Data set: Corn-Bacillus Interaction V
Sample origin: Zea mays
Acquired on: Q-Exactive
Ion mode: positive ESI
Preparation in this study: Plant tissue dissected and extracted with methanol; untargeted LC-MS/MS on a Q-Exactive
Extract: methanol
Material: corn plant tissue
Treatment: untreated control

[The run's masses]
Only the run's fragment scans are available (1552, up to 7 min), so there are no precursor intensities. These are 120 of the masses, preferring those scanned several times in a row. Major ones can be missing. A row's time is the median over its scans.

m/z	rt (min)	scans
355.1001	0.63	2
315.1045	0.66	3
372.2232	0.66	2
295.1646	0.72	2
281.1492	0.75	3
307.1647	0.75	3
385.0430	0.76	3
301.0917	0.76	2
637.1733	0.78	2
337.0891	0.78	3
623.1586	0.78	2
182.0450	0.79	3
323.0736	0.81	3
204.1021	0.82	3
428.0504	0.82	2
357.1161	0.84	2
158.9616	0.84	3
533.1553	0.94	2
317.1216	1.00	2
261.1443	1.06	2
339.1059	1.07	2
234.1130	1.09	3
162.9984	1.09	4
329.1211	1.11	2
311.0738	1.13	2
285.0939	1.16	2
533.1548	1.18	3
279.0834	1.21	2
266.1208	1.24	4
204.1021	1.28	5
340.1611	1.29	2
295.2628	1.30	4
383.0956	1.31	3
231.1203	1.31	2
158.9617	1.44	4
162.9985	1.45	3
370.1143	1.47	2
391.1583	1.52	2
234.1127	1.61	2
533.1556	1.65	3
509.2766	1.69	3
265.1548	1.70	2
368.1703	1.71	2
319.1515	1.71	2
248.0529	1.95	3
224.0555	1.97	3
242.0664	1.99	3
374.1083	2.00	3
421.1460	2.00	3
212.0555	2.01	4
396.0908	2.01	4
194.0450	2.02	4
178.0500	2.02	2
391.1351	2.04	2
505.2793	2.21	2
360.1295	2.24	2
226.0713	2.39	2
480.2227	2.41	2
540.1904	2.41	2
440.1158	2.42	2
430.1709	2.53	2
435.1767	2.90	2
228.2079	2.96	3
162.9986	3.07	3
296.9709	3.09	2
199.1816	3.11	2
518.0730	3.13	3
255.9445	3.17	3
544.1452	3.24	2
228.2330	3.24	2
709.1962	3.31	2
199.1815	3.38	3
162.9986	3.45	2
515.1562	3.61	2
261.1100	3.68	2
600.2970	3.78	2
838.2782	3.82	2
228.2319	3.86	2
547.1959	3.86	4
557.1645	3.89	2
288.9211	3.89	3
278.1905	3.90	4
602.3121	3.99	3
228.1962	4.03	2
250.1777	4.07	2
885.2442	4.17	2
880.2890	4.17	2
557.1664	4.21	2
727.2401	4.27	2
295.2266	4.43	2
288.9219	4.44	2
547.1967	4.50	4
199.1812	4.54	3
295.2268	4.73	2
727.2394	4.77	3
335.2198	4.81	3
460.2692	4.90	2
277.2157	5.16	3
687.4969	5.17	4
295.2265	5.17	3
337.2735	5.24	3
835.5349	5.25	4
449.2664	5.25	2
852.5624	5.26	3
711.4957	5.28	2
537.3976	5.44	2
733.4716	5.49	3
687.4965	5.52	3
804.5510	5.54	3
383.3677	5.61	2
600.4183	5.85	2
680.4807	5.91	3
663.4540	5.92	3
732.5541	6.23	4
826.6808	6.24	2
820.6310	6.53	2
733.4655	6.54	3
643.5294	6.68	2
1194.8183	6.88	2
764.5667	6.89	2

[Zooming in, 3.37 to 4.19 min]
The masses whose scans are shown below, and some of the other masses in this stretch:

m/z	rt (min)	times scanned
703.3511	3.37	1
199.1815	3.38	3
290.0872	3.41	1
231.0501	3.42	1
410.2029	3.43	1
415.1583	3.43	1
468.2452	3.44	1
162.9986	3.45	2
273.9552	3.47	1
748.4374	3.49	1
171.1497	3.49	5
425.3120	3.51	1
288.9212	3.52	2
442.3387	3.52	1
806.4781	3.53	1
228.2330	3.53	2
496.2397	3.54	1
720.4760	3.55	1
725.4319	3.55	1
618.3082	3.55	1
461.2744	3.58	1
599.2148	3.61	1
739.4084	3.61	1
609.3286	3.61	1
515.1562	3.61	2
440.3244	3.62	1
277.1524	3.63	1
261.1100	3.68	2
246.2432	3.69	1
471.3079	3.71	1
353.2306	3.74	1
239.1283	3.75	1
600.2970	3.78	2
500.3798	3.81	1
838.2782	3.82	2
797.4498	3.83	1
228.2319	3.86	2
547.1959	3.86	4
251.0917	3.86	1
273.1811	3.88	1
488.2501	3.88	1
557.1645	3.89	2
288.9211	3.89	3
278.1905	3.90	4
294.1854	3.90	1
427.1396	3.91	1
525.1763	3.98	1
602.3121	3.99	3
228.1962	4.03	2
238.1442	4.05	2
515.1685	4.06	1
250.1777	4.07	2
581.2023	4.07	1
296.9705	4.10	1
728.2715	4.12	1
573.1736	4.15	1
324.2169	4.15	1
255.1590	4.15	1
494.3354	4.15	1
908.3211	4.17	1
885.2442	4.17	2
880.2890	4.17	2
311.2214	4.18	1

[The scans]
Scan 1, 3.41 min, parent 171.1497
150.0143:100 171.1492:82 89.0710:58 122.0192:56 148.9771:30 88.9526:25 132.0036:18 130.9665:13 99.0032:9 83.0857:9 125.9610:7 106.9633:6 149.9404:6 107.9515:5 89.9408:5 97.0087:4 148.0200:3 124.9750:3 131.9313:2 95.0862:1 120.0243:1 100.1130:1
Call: Ion formula probably C9H19N2O+. The call may need more than this one scan. Much of the strong signal is not assigned to this ion.

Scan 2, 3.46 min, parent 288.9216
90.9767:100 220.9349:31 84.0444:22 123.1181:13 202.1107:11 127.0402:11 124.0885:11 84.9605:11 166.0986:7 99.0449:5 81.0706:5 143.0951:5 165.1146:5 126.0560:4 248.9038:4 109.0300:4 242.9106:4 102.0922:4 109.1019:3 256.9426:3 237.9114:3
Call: Reads as inorganic or metal-containing ion. A better scan would help confirm this. Confidence 0.78.

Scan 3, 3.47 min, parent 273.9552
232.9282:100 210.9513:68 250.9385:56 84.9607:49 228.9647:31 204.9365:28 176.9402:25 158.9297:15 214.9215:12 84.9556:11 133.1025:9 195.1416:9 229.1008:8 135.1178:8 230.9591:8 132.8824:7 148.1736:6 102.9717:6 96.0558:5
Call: Reads as inorganic or metal-containing ion. Confidence 0.80.

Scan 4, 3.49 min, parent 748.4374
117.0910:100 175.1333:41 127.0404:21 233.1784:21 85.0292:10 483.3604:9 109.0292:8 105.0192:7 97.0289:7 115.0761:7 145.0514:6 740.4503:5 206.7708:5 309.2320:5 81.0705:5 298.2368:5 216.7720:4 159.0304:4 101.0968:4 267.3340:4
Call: By mass alone: 117.0910 C6H13O2+, 115.0761 C6H11O2+, 109.0292 C6H5O2+, 97.0289 C5H5O2+, 85.0292 C4H5O2+. No formula scored well. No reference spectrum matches.

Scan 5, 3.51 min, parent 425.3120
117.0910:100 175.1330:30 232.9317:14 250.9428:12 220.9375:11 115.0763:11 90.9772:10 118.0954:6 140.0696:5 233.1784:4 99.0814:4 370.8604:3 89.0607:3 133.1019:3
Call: [M+H]+ of C21H44O8, probably PPG (7), CC(O)COC(C)COC(C)COC(C)COC(C)COC(C)COC(C)CO. Confidence 0.77.
Possible structures for C21H44O8 [M+H]+ (probability):
- PPG (7), CC(O)COC(C)COC(C)COC(C)COC(C)COC(C)COC(C)CO: 0.77
- CC(O)COCC(C)OCC(C)OCC(C)OCC(C)OCC(C)OCC(C)O: 0.04
- other: 0.19
Peak assignments:
- 115.0763 = C6H11O2+
- 117.0910 = C6H13O2+
- 175.1330 = C9H19O3+

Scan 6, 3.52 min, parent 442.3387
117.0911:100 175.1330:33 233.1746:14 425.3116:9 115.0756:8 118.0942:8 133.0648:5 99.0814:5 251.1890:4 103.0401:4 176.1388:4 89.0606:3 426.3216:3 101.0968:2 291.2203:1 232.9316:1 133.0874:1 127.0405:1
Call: Elutes with scan 5, and together they fit one molecule, C21H44O8, as [M+H]+ there and [M+NH4]+ here. [M+NH4]+ of C21H44O8, probably PPG (7), CC(O)COC(C)COC(C)COC(C)COC(C)COC(C)COC(C)CO. Confidence 0.75.
Possible structures for C21H44O8 [M+NH4]+ (probability):
- PPG (7), CC(O)COC(C)COC(C)COC(C)COC(C)COC(C)COC(C)CO: 0.75
- CC(O)COCC(C)OCC(C)OCC(C)OCC(C)OCC(C)OCC(C)O: 0.04
- other: 0.21
Peak assignments:
- 99.0814 = C6H11O+
- 115.0756 = C6H11O2+
- 117.0911 = C6H13O2+
- 133.0648 = C9H9O+
- 175.1330 = C9H19O3+
- 233.1746 = C12H25O4+
- 425.3116 = C21H45O8+ (NH3 lost)

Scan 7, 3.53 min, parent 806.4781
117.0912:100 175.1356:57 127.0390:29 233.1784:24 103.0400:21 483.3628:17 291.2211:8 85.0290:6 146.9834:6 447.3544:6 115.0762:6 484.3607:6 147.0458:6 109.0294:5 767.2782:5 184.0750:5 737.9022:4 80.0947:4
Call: By mass alone: 117.0912 C6H13O2+, 115.0762 C6H11O2+, 85.0290 C4H5O2+. No formula scored well. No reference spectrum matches.

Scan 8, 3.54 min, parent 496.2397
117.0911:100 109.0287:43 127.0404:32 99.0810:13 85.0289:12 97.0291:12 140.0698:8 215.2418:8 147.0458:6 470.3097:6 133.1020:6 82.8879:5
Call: C21H38NO12+; most likely C21H34O12 as [M+NH4]+. No structure assigned. Confidence 0.84.
Peak assignments:
- 85.0289 = C4H5O2+
- 97.0291 = C5H5O2+
- 99.0810 = C6H11O+
- 109.0287 = C6H5O2+
- 117.0911 = C6H13O2+
- 133.1020 = C10H13+

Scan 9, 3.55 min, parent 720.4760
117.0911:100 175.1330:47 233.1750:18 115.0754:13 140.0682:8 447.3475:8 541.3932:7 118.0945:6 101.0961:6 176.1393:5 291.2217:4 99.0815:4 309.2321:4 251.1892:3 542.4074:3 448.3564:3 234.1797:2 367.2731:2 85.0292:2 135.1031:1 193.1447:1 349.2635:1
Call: By mass alone: 117.0911 C6H13O2+, 101.0961 C6H13O+. No formula scored well. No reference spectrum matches.

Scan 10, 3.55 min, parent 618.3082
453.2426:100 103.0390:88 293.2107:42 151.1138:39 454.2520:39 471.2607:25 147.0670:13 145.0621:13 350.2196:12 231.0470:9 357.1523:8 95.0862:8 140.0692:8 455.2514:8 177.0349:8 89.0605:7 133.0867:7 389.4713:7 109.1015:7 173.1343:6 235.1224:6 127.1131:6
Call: Ion formula probably C28H48N3O10S+. A better scan would help confirm this. Confidence 0.58.
Peak assignments:
- 89.0605 = C4H9O2+
- 95.0862 = C7H11+
- 103.0390 = C4H7O3+
- 109.1015 = C8H13+
- 133.0867 = C6H13O3+
- 147.0670 = C9H9NO+•
- 235.1224 = C16H15N2+
- 293.2107 = C18H29O3+
- 350.2196 = C19H30N2O4+•
- 357.1523 = C12H25N2O10+
- 454.2520 = C26H36N3O2S+

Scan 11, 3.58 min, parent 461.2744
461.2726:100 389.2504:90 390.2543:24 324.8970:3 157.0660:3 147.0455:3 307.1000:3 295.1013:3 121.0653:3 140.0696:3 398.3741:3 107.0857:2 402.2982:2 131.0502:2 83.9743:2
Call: [M+Na]+ of C21H42O9; a weak lead is CCCCCCOCCOCCOCCOCCOCCOCCOCCC(=O)O or something close to it. Confidence 0.51.
Possible structures for C21H42O9 [M+Na]+ (probability):
- CCCCCCOCCOCCOCCOCCOCCOCCOCCC(=O)O: 0.38
- CC(O)COC(C)COC(C)COC(C)COC(C)COC(C)COCCC(=O)O: 0.17
- CC(O)COC(C)COC(C)COC(C)COC(C)COC(C)COC(C)C(=O)O (in silico): 0.03
- other: 0.42
Peak assignments:
- 389.2504 = C18H38NaO7+ (C3H4O2 lost)
- 461.2726 = C21H42NaO9+ precursor

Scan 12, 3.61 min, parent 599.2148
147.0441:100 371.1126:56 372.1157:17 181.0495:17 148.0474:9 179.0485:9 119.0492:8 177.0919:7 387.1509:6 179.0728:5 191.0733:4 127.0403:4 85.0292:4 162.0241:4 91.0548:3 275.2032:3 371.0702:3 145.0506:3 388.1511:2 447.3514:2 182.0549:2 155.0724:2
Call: C31H35O12+; most likely C31H34O12 as [M+H]+. No structure assigned. Another ion of the same compound would help confirm this. Confidence 0.88.
Peak assignments:
- 119.0492 = C8H7O+
- 147.0441 = C9H7O2+
- 177.0919 = C11H13O2+
- 179.0485 = C13H7O+
- 181.0495 = C9H9O4+
- 371.1126 = C20H19O7+

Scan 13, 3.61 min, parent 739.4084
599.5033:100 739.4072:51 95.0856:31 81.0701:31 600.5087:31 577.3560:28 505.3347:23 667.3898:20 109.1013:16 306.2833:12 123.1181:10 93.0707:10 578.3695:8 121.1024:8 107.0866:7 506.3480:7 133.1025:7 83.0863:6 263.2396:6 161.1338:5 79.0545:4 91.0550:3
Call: Neutral losses: C6H10O5 to 577.3560. By mass alone: 109.1013 C8H13+, 95.0856 C7H11+, 93.0707 C7H9+, 83.0863 C6H11+, 81.0701 C6H9+. No formula scored well. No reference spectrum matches.

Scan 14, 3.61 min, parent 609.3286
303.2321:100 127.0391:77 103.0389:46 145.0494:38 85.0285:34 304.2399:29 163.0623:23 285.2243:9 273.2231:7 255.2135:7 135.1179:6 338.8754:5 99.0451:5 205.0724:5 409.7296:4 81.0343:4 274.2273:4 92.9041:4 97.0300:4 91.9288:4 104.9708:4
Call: Ion formula probably C32H49O11+. A better scan would help confirm this. Confidence 0.82.
Peak assignments:
- 81.0343 = C5H5O+
- 85.0285 = C4H5O2+
- 99.0451 = C5H7O2+
- 103.0389 = C4H7O3+
- 127.0391 = C6H7O3+
- 135.1179 = C10H15+
- 145.0494 = C6H9O4+
- 303.2321 = C20H31O2+
- 304.2399 = C20H32O2+•

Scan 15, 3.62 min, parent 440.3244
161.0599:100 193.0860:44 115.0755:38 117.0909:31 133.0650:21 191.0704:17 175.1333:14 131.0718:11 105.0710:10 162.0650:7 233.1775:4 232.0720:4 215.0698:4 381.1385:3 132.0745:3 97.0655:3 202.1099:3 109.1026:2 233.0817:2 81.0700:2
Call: C21H46NO8+; most likely C21H42O8 as [M+NH4]+. No structure assigned. A better scan would help confirm this. Confidence 0.79.
Peak assignments:
- 115.0755 = C6H11O2+
- 117.0909 = C6H13O2+
- 133.0650 = C9H9O+
- 161.0599 = C10H9O2+
- 175.1333 = C9H19O3+
- 191.0704 = C11H11O3+
- 193.0860 = C11H13O3+

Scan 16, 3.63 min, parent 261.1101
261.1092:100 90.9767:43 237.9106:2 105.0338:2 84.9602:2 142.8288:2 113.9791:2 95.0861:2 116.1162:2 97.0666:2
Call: Reads as inorganic or metal-containing ion. Confidence 0.80.

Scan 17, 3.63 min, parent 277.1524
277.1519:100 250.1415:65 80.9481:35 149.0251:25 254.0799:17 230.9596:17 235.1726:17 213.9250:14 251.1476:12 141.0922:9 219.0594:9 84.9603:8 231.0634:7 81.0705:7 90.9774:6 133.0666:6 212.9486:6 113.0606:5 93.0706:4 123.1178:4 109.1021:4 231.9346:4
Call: Neutral losses: HCN to 250.1415. By mass alone: 113.0606 C6H9O2+, 93.0706 C7H9+, 81.0705 C6H9+. No formula scored well. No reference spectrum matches.

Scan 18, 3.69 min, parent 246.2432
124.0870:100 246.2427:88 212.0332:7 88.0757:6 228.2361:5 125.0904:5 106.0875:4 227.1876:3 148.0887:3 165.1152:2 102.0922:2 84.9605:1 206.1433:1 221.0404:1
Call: Ion formula probably C14H32NO2+. Another ion of the same compound would help confirm this.

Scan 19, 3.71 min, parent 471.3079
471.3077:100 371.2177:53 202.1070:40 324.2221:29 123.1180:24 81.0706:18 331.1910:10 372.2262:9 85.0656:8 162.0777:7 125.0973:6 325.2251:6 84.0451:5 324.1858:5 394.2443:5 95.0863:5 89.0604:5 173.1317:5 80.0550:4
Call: Ion formula probably C24H43N2O7+. Confidence 0.78.
Peak assignments:
- 81.0706 = C6H9+
- 84.0451 = C4H6NO+
- 85.0656 = C5H9O+
- 95.0863 = C7H11+
- 173.1317 = C13H17+
- 202.1070 = C9H16NO4+
- 371.2177 = C18H31N2O6+
- 372.2262 = C18H32N2O6+•
- 471.3077 = C24H43N2O7+ precursor

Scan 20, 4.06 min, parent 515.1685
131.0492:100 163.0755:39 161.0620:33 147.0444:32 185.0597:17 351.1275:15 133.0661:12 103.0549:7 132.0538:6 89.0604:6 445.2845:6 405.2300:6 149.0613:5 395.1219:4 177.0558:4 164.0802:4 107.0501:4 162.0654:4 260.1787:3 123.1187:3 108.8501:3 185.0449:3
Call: By mass alone: 103.0549 C8H7+, 89.0604 C4H9O2+. No formula scored well. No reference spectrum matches.

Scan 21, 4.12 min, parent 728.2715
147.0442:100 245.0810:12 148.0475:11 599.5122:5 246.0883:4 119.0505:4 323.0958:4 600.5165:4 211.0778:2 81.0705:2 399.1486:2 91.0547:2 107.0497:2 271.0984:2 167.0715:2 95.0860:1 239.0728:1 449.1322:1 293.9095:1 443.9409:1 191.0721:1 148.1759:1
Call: Ion formula probably C40H42NO12+. Another ion of the same compound would help confirm this. Confidence 0.84.
Peak assignments:
- 147.0442 = C9H7O2+
- 245.0810 = C14H13O4+

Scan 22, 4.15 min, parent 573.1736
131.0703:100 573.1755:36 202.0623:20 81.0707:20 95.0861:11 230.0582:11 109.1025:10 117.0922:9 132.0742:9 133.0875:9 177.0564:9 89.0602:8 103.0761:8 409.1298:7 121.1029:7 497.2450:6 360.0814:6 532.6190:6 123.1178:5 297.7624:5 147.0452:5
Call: Ion formula probably C30H30NaO10+. A better scan would help confirm this. Confidence 0.75.
Peak assignments:
- 81.0707 = C6H9+
- 89.0602 = C4H9O2+
- 95.0861 = C7H11+
- 103.0761 = C5H11O2+
- 123.1178 = C9H15+
- 131.0703 = C6H11O3+
- 202.0623 = C12H10O3+•
- 230.0582 = C13H10O4+•
- 409.1298 = C23H21O7+
- 573.1755 = C30H30NaO10+ precursor

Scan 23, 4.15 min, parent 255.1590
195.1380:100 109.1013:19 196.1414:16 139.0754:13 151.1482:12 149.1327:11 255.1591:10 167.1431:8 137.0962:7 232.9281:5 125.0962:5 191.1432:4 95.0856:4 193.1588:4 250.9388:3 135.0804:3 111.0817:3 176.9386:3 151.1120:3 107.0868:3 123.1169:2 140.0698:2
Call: C14H23O4+; most likely C14H22O4 as [M+H]+. No structure assigned. Confidence 0.89.
Peak assignments:
- 95.0856 = C7H11+
- 109.1013 = C8H13+
- 125.0962 = C8H13O+
- 137.0962 = C9H13O+
- 139.0754 = C8H11O2+
- 149.1327 = C11H17+
- 151.1482 = C11H19+
- 167.1431 = C11H19O+ (C3H4O3 lost)
- 191.1432 = C13H19O+ (CH2O2 + H2O lost)
- 195.1380 = C12H19O2+ (C2H4O2 lost)
- 255.1591 = C14H23O4+ precursor

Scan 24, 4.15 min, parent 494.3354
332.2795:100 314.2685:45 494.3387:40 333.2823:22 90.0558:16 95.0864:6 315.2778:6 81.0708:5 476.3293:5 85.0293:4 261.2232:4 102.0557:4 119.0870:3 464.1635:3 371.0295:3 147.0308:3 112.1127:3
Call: C24H48NO9+; most likely C24H47NO9 as [M+H]+. No structure assigned. Confidence 0.85.
Peak assignments:
- 81.0708 = C6H9+
- 85.0293 = C4H5O2+
- 90.0558 = C3H8NO2+
- 95.0864 = C7H11+
- 314.2685 = C18H36NO3+
- 332.2795 = C18H38NO4+

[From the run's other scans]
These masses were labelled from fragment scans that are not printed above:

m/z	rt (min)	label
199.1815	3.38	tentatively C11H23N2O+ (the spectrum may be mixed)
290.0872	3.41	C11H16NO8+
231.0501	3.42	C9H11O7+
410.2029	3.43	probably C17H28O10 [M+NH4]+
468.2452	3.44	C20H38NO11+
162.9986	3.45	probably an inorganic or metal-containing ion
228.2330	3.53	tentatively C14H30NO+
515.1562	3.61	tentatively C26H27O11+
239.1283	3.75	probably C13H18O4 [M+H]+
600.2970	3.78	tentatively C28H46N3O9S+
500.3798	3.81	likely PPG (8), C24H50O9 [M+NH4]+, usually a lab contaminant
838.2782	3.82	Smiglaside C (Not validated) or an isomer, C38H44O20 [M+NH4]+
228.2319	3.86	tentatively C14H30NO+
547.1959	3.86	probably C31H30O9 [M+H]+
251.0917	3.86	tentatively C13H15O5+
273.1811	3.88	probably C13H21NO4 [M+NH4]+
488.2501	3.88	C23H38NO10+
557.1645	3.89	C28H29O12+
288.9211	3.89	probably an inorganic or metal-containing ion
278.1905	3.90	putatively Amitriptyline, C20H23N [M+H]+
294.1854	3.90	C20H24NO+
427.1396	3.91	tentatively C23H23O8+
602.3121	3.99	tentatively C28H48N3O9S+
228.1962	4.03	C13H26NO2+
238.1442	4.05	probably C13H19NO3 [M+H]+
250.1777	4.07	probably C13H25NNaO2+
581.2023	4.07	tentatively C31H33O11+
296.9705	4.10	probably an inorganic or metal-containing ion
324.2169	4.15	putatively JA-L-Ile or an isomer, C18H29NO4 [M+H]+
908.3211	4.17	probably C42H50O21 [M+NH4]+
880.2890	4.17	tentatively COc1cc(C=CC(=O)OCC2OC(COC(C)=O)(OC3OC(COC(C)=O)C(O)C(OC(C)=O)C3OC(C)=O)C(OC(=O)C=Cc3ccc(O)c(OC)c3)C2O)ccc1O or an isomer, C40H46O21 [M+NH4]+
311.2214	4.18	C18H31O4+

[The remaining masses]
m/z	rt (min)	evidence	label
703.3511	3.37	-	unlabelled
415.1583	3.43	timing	probably [M+Na]+ of the molecule that gives 410.2029 (C17H28O10)
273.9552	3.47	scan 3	probably an inorganic or metal-containing ion
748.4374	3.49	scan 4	unlabelled
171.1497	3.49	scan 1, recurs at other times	tentatively C9H19N2O+ (the spectrum may be mixed) (perhaps background, or a peak's tail)
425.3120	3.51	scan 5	likely PPG (7), C21H44O8 [M+H]+, usually a lab contaminant
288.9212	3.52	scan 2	probably an inorganic or metal-containing ion
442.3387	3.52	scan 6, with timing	probably [M+NH4]+ of the molecule that gives 425.3120 (likely PPG (7)), usually a lab contaminant
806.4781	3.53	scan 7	unlabelled
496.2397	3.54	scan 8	probably C21H34O12 [M+NH4]+
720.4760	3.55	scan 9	unlabelled
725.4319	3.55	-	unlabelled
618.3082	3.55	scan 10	tentatively C28H48N3O10S+
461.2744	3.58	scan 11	tentatively CCCCCCOCCOCCOCCOCCOCCOCCOCCC(=O)O or an isomer, C21H42O9 [M+Na]+, usually a lab contaminant
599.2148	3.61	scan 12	probably C31H34O12 [M+H]+
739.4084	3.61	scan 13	unlabelled
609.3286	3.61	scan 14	tentatively C32H49O11+
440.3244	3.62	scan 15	probably C21H42O8 [M+NH4]+
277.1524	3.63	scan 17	unlabelled
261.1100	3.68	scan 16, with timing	probably [M+Na]+ of the molecule that gives 239.1283 (C13H18O4)
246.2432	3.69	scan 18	tentatively C14H32NO2+
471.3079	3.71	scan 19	tentatively C24H43N2O7+
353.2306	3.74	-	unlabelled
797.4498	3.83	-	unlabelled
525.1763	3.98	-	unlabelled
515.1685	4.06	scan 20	unlabelled
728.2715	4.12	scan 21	tentatively C40H42NO12+
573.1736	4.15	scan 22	tentatively C30H30NaO10+
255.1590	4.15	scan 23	probably C14H22O4 [M+H]+
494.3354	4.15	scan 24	probably C24H47NO9 [M+H]+
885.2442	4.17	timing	probably [M+Na]+ of the molecule that gives 880.2890 (C40H46O21)

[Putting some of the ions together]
- At 3.43 min, 2 masses probably come from one molecule, C17H28O10: 410.2029 [M+NH4]+ and 415.1583 [M+Na]+.
- At 3.51 min, 2 masses probably come from one molecule, likely PPG (7) (C21H44O8), usually a lab contaminant: 425.3120 [M+H]+ and 442.3387 [M+NH4]+.
- At 3.75 min, 2 masses probably come from one molecule, C13H18O4: 239.1283 [M+H]+ and 261.1100 [M+Na]+.
- At 4.17 min, 2 masses probably come from one molecule, tentatively COc1cc(C=CC(=O)OCC2OC(COC(C)=O)(OC3OC(COC(C)=O)C(O)C(OC(C)=O)C3OC(C)=O)C(OC(=O)C=Cc3ccc(O)c(OC)c3)C2O)ccc1O or an isomer (C40H46O21): 880.2890 [M+NH4]+ and 885.2442 [M+Na]+.